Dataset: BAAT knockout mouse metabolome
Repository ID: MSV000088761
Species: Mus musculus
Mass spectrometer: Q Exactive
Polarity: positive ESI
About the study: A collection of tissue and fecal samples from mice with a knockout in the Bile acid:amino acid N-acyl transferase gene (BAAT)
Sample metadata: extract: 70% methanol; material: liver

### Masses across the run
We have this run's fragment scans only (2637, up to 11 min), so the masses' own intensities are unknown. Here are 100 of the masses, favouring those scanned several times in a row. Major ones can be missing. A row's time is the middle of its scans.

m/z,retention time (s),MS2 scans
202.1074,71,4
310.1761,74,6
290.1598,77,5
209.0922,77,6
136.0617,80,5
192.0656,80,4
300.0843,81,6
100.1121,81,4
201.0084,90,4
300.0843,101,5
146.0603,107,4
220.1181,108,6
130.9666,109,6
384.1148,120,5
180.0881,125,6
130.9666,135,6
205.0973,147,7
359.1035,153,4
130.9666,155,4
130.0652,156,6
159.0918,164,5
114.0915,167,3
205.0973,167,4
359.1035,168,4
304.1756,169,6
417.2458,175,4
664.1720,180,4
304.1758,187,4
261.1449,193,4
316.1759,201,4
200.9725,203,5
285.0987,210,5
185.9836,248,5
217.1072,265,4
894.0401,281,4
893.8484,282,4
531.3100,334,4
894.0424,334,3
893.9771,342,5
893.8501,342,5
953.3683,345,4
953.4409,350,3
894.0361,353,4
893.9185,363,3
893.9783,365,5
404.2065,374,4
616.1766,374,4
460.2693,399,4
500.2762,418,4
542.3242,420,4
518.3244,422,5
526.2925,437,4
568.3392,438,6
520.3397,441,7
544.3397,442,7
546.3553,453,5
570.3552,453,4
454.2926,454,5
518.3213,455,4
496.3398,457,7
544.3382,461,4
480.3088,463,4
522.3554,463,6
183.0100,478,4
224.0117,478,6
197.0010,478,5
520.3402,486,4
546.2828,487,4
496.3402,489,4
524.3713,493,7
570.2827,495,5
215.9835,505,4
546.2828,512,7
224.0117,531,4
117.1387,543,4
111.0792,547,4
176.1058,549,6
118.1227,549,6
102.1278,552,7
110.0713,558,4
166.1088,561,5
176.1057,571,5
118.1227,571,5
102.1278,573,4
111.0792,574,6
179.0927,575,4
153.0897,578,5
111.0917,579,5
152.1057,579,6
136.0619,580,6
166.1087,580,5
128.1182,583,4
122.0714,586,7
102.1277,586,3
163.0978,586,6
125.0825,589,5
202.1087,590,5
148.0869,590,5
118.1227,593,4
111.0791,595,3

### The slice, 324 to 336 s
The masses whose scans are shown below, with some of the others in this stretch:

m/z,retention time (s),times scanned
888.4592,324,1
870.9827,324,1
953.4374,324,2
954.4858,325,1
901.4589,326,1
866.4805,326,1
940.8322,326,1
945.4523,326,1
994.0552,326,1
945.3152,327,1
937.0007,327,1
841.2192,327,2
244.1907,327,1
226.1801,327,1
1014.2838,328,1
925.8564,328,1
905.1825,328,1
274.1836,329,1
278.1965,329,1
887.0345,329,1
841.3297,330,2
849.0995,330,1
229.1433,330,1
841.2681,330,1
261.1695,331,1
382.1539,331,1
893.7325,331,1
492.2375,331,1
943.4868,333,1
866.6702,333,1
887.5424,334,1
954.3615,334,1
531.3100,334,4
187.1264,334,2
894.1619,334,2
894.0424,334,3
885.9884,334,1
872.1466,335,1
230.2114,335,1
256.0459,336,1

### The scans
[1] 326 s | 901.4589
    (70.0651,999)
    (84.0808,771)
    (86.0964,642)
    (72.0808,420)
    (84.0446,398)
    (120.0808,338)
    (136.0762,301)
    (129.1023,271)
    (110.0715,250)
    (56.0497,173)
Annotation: Low-mass fragments fit 136.0762 C8H10NO+, 110.0715 C5H8N3+, 86.0964 C5H12N+, 84.0808 C5H10N+, 84.0446 C4H6NO+, 72.0808 C4H10N+, 70.0651 C4H8N+, 56.0497 C3H6N+. Often a marker: 136.0762 (tyrosine immonium), 110.0715 (histidine immonium), 86.0964 (leucine or isoleucine immonium); isomers are possible. No confident formula. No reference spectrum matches.

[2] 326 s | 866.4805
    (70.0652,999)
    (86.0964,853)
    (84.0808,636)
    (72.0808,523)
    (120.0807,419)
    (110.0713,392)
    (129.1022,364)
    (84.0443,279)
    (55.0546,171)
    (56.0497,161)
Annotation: Low-mass fragments fit 110.0713 C5H8N3+, 86.0964 C5H12N+, 84.0808 C5H10N+, 84.0443 C4H6NO+, 72.0808 C4H10N+, 70.0652 C4H8N+, 56.0497 C3H6N+, 55.0546 C4H7+. Often a marker: 110.0713 (histidine immonium), 86.0964 (leucine or isoleucine immonium), 84.0808 (lysine or pipecolate immonium); isomers are possible. No confident formula. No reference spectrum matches.

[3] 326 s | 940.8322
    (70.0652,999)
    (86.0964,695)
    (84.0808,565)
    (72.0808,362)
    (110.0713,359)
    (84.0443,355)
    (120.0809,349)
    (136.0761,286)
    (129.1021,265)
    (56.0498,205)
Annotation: Tentative composition C60H110NO6+.
Peaks:
- 56.0498: C3H6N+
- 70.0652: C4H8N+
- 72.0808: C4H10N+
- 84.0443: C4H6NO+
- 84.0808: C5H10N+
- 86.0964: C5H12N+
- 136.0761: C8H10NO+

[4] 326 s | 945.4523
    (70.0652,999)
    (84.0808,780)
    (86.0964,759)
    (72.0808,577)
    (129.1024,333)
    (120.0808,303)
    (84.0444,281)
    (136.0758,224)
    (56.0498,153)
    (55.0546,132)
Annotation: Low-mass fragments fit 136.0758 C8H10NO+, 86.0964 C5H12N+, 84.0808 C5H10N+, 84.0444 C4H6NO+, 72.0808 C4H10N+, 70.0652 C4H8N+, 56.0498 C3H6N+, 55.0546 C4H7+. Often a marker: 136.0758 (tyrosine immonium), 86.0964 (leucine or isoleucine immonium), 84.0808 (lysine or pipecolate immonium); isomers are possible. No confident formula. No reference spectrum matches.

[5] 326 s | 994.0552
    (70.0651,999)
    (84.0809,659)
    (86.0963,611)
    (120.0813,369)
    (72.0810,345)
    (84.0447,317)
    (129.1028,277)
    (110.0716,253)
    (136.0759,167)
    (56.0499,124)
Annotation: Low-mass fragments fit 136.0759 C8H10NO+, 110.0716 C5H8N3+, 86.0963 C5H12N+, 84.0809 C5H10N+, 84.0447 C4H6NO+, 72.0810 C4H10N+, 70.0651 C4H8N+, 56.0499 C3H6N+. Often a marker: 136.0759 (tyrosine immonium), 110.0716 (histidine immonium), 86.0963 (leucine or isoleucine immonium); isomers are possible. No confident formula. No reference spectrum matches.

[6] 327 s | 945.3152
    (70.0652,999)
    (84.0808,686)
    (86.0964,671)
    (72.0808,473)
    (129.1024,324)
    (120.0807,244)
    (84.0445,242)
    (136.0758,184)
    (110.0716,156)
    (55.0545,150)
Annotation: Low-mass fragments fit 136.0758 C8H10NO+, 110.0716 C5H8N3+, 86.0964 C5H12N+, 84.0808 C5H10N+, 84.0445 C4H6NO+, 72.0808 C4H10N+, 70.0652 C4H8N+, 55.0545 C4H7+. Often a marker: 136.0758 (tyrosine immonium), 110.0716 (histidine immonium), 86.0964 (leucine or isoleucine immonium); isomers are possible. No confident formula. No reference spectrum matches.

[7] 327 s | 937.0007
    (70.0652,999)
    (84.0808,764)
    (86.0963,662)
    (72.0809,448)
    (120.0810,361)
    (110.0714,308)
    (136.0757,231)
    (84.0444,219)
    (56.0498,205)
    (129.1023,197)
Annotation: Low-mass fragments fit 136.0757 C8H10NO+, 110.0714 C5H8N3+, 86.0963 C5H12N+, 84.0808 C5H10N+, 84.0444 C4H6NO+, 72.0809 C4H10N+, 70.0652 C4H8N+, 56.0498 C3H6N+. Often a marker: 136.0757 (tyrosine immonium), 110.0714 (histidine immonium), 86.0963 (leucine or isoleucine immonium); isomers are possible. No confident formula. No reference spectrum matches.

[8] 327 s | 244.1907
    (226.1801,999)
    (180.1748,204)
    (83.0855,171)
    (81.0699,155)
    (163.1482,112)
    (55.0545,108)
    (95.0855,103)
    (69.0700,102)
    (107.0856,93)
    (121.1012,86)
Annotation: Ion C13H26NO3+, likely [M+H]+ of C13H25NO3; structure open.
Peaks:
- 55.0545: C4H7+
- 69.0700: C5H9+
- 81.0699: C6H9+
- 83.0855: C6H11+
- 95.0855: C7H11+
- 107.0856: C8H11+
- 121.1012: C9H13+
- 163.1482: C12H19+
- 180.1748: C12H22N+
- 226.1801: C13H24NO2+
Structure candidates for C13H25NO3 [M+H]+, most likely first:
- 13-amino-13-oxotridecanoic acid, NC(=O)CCCCCCCCCCCC(=O)O (in silico): 0.21
- none of these: 0.79

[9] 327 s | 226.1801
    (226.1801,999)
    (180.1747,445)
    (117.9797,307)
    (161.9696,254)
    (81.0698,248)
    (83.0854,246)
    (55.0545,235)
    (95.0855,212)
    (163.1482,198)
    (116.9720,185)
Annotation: Appears at about the same time as scan 8, and the two masses fit one molecule, C13H25NO3, as [M+H]+ there and [M+H-H2O]+ here. That would make the ion C13H24NO2+.
Peaks:
- 55.0545: C4H7+
- 81.0698: C6H9+
- 83.0854: C6H11+
- 95.0855: C7H11+
- 163.1482: C12H19+
- 180.1747: C12H22N+
- 226.1801: C13H24NO2+ precursor
Structure candidates for C13H25NO3 [M+H-H2O]+, most likely first:
- 13-amino-13-oxotridecanoic acid, NC(=O)CCCCCCCCCCCC(=O)O (in silico): 0.11
- none of these: 0.89

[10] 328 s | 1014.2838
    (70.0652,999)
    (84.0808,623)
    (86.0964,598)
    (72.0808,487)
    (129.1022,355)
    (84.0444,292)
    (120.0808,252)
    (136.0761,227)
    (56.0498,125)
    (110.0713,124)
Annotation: Low-mass fragments fit 136.0761 C8H10NO+, 110.0713 C5H8N3+, 86.0964 C5H12N+, 84.0808 C5H10N+, 84.0444 C4H6NO+, 72.0808 C4H10N+, 70.0652 C4H8N+, 56.0498 C3H6N+. Often a marker: 136.0761 (tyrosine immonium), 86.0964 (leucine or isoleucine immonium), 84.0808 (lysine or pipecolate immonium); isomers are possible. No confident formula. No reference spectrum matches.

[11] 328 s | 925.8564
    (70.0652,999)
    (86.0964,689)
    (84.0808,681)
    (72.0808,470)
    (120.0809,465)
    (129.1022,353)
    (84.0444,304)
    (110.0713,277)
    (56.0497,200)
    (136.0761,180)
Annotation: Low-mass fragments fit 136.0761 C8H10NO+, 110.0713 C5H8N3+, 86.0964 C5H12N+, 84.0808 C5H10N+, 84.0444 C4H6NO+, 72.0808 C4H10N+, 70.0652 C4H8N+, 56.0497 C3H6N+. Often a marker: 136.0761 (tyrosine immonium), 110.0713 (histidine immonium), 86.0964 (leucine or isoleucine immonium); isomers are possible. No confident formula. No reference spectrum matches.

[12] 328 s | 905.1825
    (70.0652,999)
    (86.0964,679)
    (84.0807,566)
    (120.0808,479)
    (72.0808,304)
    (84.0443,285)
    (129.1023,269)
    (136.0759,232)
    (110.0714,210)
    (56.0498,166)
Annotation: Low-mass fragments fit 136.0759 C8H10NO+, 110.0714 C5H8N3+, 86.0964 C5H12N+, 84.0807 C5H10N+, 84.0443 C4H6NO+, 72.0808 C4H10N+, 70.0652 C4H8N+, 56.0498 C3H6N+. Often a marker: 136.0759 (tyrosine immonium), 110.0714 (histidine immonium), 86.0964 (leucine or isoleucine immonium); isomers are possible. No confident formula. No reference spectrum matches.

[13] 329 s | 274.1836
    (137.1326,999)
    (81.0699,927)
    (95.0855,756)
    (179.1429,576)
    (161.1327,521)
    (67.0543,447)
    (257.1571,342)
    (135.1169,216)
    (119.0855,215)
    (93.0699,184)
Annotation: Ion formula C14H28NO2S+; adduct and structure open.
Peaks:
- 67.0543: C5H7+
- 81.0699: C6H9+
- 93.0699: C7H9+
- 95.0855: C7H11+
- 119.0855: C9H11+
- 135.1169: C10H15+
- 137.1326: C10H17+
- 161.1327: C12H17+
- 179.1429: C12H19O+
- 257.1571: C14H25O2S+

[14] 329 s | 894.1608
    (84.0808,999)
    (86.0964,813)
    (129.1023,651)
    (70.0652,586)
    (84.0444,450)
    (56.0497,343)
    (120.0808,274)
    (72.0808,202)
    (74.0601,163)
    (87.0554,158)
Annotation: Low-mass fragments fit 87.0554 C3H7N2O+, 86.0964 C5H12N+, 84.0808 C5H10N+, 84.0444 C4H6NO+, 74.0601 C3H8NO+, 72.0808 C4H10N+, 70.0652 C4H8N+, 56.0497 C3H6N+. Often a marker: 86.0964 (leucine or isoleucine immonium), 84.0808 (lysine or pipecolate immonium), 84.0444 (glutamate or glutamine fragment); isomers are possible. No confident formula. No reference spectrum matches.

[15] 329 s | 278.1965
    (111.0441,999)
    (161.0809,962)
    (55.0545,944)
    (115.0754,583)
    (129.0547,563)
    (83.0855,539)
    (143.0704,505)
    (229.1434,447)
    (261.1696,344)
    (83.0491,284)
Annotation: Ion C13H28NO5+, likely [M+NH4]+ of C13H24O5; structure open.
Peaks:
- 55.0545: C4H7+
- 83.0491: C5H7O+
- 83.0855: C6H11+
- 111.0441: C6H7O2+
- 115.0754: C6H11O2+
- 129.0547: C6H9O3+
- 143.0704: C7H11O3+
- 161.0809: C7H13O4+
- 229.1434: C12H21O4+
- 261.1696: C13H25O5+

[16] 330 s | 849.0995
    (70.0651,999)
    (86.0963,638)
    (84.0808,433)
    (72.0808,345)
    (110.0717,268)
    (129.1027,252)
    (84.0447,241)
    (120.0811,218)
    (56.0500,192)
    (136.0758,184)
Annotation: Low-mass fragments fit 136.0758 C8H10NO+, 86.0963 C5H12N+, 84.0808 C5H10N+, 84.0447 C4H6NO+, 72.0808 C4H10N+, 70.0651 C4H8N+, 56.0500 C3H6N+. Often a marker: 136.0758 (tyrosine immonium), 86.0963 (leucine or isoleucine immonium), 84.0808 (lysine or pipecolate immonium); isomers are possible. No confident formula. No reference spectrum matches.

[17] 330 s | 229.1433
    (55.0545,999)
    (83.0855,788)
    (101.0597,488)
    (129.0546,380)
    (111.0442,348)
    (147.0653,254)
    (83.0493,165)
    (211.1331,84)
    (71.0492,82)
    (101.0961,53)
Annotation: Ion formula C12H21O4+; adduct and structure open.
Peaks:
- 55.0545: C4H7+
- 71.0492: C4H7O+
- 83.0493: C5H7O+
- 83.0855: C6H11+
- 101.0597: C5H9O2+
- 101.0961: C6H13O+
- 111.0442: C6H7O2+
- 129.0546: C6H9O3+
- 147.0653: C6H11O4+
- 211.1331: C12H19O3+

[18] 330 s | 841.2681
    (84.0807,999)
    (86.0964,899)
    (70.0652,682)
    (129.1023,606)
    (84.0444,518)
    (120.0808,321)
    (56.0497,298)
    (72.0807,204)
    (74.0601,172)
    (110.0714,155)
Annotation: Low-mass fragments fit 110.0714 C5H8N3+, 86.0964 C5H12N+, 84.0807 C5H10N+, 84.0444 C4H6NO+, 74.0601 C3H8NO+, 72.0807 C4H10N+, 70.0652 C4H8N+, 56.0497 C3H6N+. Often a marker: 110.0714 (histidine immonium), 86.0964 (leucine or isoleucine immonium), 84.0807 (lysine or pipecolate immonium); isomers are possible. No confident formula. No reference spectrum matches.

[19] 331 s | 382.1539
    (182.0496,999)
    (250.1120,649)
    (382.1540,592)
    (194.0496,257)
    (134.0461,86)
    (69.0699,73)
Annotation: [M+H]+ of C16H23N5O4S, probably CSc1nc(NCC=C(C)C)c2ncn(C3OC(CO)C(O)C3O)c2n1. Likely class: Purine nucleosides.
Peaks:
- 69.0699: C5H9+ (piece *CC=C(C)C)
- 134.0461: C5H4N5+
- 182.0496: C6H8N5S+
- 194.0496: C7H8N5S+
- 250.1120: C11H16N5S+ (piece *n1cnc2c(NCC=C(C)C)nc(SC)nc21)
- 382.1540: C16H24N5O4S+ precursor
Structure candidates for C16H23N5O4S [M+H]+, most likely first:
- CSc1nc(NCC=C(C)C)c2ncn(C3OC(CO)C(O)C3O)c2n1: 0.78
- none of these: 0.22

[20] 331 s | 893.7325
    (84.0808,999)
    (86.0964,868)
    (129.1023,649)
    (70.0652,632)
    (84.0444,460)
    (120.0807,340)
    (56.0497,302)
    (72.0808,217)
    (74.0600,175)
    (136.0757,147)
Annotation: Low-mass fragments fit 136.0757 C8H10NO+, 86.0964 C5H12N+, 84.0808 C5H10N+, 84.0444 C4H6NO+, 74.0600 C3H8NO+, 72.0808 C4H10N+, 70.0652 C4H8N+, 56.0497 C3H6N+. Often a marker: 86.0964 (leucine or isoleucine immonium), 84.0808 (lysine or pipecolate immonium), 84.0444 (glutamate or glutamine fragment); isomers are possible. No confident formula. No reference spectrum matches.

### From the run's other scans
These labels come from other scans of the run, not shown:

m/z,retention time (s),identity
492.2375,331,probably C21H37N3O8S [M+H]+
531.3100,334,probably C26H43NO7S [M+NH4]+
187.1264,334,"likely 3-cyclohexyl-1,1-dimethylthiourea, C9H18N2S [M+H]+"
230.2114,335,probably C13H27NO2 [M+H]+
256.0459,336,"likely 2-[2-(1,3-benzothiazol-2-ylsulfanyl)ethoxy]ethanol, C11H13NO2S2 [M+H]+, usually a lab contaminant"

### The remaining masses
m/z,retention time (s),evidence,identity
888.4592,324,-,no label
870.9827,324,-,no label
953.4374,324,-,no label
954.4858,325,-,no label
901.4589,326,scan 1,no label
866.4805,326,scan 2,no label
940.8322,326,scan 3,tentatively C60H110NO6+
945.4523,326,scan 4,no label
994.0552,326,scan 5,no label
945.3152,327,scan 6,no label
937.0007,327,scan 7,no label
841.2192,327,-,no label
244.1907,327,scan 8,probably C13H25NO3 [M+H]+
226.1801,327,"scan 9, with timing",probably [M+H-H2O]+ of the molecule that gives 244.1907 (C13H25NO3)
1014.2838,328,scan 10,no label
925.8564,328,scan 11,no label
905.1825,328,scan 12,no label
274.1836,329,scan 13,C14H28NO2S+
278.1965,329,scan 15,probably C13H24O5 [M+NH4]+
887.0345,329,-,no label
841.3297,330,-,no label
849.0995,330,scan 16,no label
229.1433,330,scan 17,C12H21O4+
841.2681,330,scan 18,no label
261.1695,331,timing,probably [M+H]+ of the molecule that gives 278.1965 (C13H24O5)
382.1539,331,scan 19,"likely CSc1nc(NCC=C(C)C)c2ncn(C3OC(CO)C(O)C3O)c2n1, C16H23N5O4S [M+H]+"
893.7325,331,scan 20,no label
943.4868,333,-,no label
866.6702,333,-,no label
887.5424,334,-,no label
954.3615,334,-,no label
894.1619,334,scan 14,no label
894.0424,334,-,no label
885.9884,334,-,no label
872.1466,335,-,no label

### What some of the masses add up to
- At 327 s, 2 masses probably come from one molecule, C13H25NO3: 244.1907 [M+H]+ and 226.1801 [M+H-H2O]+.
- At 329 s, 2 masses probably come from one molecule, C13H24O5: 278.1965 [M+NH4]+ and 261.1695 [M+H]+.